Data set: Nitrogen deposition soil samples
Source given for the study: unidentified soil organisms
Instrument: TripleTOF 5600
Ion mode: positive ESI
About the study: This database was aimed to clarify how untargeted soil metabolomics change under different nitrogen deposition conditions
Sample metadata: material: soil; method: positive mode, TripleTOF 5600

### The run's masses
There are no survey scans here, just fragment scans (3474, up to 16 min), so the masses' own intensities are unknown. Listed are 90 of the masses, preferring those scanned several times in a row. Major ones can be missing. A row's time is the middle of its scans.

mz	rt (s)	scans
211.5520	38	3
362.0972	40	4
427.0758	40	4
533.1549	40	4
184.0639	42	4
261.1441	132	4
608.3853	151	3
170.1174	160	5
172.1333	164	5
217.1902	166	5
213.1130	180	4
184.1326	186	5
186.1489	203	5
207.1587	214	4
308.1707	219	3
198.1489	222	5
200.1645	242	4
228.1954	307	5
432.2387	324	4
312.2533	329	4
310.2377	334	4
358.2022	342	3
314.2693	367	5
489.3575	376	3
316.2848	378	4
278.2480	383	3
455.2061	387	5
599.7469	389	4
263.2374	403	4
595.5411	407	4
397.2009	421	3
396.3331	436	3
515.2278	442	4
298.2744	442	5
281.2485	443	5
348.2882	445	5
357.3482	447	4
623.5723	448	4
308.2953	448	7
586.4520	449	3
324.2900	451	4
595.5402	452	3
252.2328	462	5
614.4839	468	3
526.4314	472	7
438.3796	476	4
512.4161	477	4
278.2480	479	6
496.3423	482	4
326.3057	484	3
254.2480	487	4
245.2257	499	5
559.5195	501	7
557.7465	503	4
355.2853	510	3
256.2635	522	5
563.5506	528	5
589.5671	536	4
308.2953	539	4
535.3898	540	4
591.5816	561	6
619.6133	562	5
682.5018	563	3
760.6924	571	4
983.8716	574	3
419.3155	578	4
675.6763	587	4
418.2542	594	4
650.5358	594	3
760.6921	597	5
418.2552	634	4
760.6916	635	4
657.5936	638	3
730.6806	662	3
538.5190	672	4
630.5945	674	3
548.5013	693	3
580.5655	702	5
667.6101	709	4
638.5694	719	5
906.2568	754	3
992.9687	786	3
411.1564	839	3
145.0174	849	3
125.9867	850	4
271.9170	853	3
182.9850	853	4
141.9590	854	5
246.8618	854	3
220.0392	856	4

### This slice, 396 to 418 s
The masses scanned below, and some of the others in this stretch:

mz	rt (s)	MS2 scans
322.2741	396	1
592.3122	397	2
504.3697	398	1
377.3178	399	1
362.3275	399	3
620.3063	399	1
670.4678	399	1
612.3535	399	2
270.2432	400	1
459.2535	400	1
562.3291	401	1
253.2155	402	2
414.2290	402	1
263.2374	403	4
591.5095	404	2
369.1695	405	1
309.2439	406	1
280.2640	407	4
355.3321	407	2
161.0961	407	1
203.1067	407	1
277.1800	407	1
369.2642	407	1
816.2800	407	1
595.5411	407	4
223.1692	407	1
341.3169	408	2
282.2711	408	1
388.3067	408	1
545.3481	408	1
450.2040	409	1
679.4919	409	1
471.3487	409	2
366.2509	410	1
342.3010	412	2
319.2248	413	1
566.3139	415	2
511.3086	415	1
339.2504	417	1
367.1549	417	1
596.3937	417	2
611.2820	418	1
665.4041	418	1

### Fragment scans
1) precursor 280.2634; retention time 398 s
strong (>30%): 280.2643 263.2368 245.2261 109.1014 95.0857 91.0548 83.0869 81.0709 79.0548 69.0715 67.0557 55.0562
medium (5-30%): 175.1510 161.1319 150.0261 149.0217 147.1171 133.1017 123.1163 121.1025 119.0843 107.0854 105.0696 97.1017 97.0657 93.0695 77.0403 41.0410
Neutral losses: NH3 to 263.2368, H2O + NH3 to 245.2261. Ion formula C18H34NO+; adduct and structure open. Estimated probability 1.00. Class: Fatty Acyls.

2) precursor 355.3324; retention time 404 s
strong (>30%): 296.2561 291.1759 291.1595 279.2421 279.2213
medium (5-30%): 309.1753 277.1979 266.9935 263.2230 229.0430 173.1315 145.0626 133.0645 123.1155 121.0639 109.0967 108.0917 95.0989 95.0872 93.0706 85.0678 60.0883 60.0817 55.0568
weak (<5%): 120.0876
Tentative composition C21H43N2O2+. This scan alone may not settle the call. Much of the strong signal is not assigned to this ion.

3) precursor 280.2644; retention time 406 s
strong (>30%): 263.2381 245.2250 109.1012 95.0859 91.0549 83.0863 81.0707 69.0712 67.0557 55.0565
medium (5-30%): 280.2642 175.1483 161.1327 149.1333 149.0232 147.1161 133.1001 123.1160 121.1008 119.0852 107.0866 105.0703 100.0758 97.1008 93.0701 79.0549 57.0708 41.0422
Neutral losses: NH3 to 263.2381. Ion formula C18H34NO+; adduct and structure open. Estimated probability 1.00. Class: Fatty Acyls.

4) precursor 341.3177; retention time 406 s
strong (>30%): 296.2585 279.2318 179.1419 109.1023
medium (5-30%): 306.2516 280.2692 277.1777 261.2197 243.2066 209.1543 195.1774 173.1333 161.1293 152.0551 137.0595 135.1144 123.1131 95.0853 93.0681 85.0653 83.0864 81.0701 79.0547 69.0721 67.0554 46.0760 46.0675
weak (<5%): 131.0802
Neutral losses: C2H7N to 296.2585. Likely CC(C)CCC(CC(=O)NCCCN(C)C)C1CCOC(C)(C)C1 (C20H40N2O2, [M+H]+). Estimated probability 0.71.
Structure candidates for C20H40N2O2 [M+H]+, most likely first:
- CC(C)CCC(CC(=O)NCCCN(C)C)C1CCOC(C)(C)C1 (71%)
- not listed (29%)

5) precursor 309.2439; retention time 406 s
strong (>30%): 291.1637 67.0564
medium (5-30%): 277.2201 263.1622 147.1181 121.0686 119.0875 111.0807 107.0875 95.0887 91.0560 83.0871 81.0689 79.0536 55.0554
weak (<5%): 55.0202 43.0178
Assigned product ions: 147.1181 C11H15+, 81.0689 C6H9+, 79.0536 C6H7+, 55.0554 C4H7+. Tentative composition C19H33O3+. Much of the strong signal is not assigned to this ion.

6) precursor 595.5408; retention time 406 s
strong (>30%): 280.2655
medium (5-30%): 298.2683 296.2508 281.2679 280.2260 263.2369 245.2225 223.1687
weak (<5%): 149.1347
Peaks explained: 280.2655 C18H34NO+, 280.2260 C17H30NO2+, 263.2369 C18H31O+, 245.2225 C13H29N2O2+, 223.1687 C14H23O2+. Tentative composition C36H71N2O4+. Estimated probability 0.65.

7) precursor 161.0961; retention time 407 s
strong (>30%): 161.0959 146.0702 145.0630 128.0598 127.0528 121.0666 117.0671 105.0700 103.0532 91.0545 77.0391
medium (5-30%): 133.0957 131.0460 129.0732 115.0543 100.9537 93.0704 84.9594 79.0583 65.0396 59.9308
Neutral losses: C2H6O to 115.0543. Ion formula C11H13O+; adduct and structure open. This scan alone may not settle the call.

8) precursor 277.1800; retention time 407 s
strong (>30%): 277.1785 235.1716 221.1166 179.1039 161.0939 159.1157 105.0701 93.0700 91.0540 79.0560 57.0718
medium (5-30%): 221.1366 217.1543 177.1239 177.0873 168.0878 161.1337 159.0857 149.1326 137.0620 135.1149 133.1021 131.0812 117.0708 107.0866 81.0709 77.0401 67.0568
Neutral losses: C4H8 to 221.1166. Assigned product ions: 221.1166 C13H17O3+, 91.0540 C7H7+. Ion formula C17H25O3+; adduct and structure open.

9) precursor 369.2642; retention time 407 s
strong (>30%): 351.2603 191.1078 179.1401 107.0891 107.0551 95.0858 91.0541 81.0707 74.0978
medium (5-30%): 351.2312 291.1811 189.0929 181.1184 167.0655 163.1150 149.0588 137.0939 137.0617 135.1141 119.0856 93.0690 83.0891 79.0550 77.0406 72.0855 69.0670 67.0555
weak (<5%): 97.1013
Tentative composition C21H37O5+. Much of the strong signal is not assigned to this ion.

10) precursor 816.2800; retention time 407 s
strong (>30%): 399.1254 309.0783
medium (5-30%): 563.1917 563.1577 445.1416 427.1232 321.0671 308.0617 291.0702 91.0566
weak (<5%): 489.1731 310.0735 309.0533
Tentative composition C50H42NO10+. Estimated probability 0.65.

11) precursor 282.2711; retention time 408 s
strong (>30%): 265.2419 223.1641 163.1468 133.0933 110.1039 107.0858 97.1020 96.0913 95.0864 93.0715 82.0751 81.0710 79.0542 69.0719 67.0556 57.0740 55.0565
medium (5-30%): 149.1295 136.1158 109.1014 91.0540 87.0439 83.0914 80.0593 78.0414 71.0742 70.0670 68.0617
Low-mass fragments fit 81.0710 C6H9+, 79.0542 C6H7+. No formula scored well. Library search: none.

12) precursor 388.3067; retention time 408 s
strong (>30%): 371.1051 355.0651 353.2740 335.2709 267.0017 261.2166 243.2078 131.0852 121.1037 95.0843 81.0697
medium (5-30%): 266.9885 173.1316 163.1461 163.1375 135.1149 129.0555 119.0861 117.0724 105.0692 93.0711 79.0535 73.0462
Fragments: 131.0852 C10H11+, 81.0697 C6H9+. Tentative composition C21H42NO5+. Much of the strong signal is not assigned to this ion.

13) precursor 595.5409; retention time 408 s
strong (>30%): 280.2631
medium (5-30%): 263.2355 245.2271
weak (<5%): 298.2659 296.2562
Tentative composition C36H71N2O4+. Estimated probability 0.65.

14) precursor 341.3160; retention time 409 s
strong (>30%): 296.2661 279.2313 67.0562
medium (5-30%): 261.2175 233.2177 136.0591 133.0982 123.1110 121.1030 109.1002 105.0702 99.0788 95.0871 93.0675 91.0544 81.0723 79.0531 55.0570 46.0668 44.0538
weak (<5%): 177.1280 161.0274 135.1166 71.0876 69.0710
Tentative composition C20H41N2O2+. This scan alone may not settle the call. Much of the strong signal is not assigned to this ion.

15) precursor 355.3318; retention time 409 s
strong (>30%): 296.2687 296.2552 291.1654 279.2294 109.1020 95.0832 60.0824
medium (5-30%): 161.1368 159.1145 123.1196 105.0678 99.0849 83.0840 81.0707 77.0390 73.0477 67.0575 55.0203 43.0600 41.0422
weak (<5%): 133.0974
Tentative composition C21H43N2O2+. Much of the strong signal is not assigned to this ion.

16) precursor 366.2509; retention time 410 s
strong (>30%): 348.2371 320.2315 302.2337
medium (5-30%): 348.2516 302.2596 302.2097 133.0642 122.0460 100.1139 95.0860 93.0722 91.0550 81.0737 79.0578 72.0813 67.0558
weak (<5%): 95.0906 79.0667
Neutral losses: CH2O2 + H2O to 302.2337. Low-mass fragments fit 95.0860 C7H11+, 91.0550 C7H7+, 72.0813 C4H10N+. No formula scored well. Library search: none.

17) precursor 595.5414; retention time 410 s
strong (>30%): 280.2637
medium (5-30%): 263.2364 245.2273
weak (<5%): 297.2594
Fragment formulas: 297.2594 C22H33+, 280.2637 C18H34NO+, 263.2364 C18H31O+, 245.2273 C18H29+. Tentative composition C36H71N2O4+. Estimated probability 0.65.

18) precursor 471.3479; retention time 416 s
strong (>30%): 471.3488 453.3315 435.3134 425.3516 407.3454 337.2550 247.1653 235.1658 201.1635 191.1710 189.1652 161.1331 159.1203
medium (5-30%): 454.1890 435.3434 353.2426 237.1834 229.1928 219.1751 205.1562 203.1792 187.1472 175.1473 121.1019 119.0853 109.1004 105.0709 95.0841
Fragments: 337.2550 C24H33O+, 201.1635 C15H21+, 189.1652 C14H21+. Ion formula C30H47O4+; adduct and structure open.

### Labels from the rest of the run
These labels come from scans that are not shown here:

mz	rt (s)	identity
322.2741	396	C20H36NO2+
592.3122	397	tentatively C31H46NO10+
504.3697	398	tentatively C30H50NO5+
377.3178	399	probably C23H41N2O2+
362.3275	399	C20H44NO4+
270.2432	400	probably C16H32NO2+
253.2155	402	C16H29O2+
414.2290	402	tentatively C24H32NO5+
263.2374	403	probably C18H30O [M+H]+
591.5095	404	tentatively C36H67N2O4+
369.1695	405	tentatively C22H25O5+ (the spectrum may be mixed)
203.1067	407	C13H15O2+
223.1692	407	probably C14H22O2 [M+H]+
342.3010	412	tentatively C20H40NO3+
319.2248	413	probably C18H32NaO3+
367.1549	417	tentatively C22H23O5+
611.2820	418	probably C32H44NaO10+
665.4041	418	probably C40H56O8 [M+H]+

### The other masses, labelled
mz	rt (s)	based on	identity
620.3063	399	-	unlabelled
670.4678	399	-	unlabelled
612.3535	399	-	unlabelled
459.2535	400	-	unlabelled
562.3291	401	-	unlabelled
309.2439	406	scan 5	tentatively C19H33O3+ (the spectrum may be mixed)
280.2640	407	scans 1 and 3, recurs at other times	C18H34NO+ (perhaps background, or a peak's tail)
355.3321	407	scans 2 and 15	tentatively C21H43N2O2+ (the spectrum may be mixed)
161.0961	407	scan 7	probably C11H13O+
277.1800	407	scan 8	probably C17H25O3+
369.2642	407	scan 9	tentatively C21H37O5+ (the spectrum may be mixed)
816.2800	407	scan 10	tentatively C50H42NO10+
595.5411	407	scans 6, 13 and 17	tentatively C36H71N2O4+
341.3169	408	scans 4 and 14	likely CC(C)CCC(CC(=O)NCCCN(C)C)C1CCOC(C)(C)C1, C20H40N2O2 [M+H]+
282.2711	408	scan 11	unlabelled
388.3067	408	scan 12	tentatively C21H42NO5+ (the spectrum may be mixed)
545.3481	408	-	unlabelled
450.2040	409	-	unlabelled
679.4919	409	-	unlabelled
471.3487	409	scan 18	probably C30H47O4+
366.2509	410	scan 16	unlabelled
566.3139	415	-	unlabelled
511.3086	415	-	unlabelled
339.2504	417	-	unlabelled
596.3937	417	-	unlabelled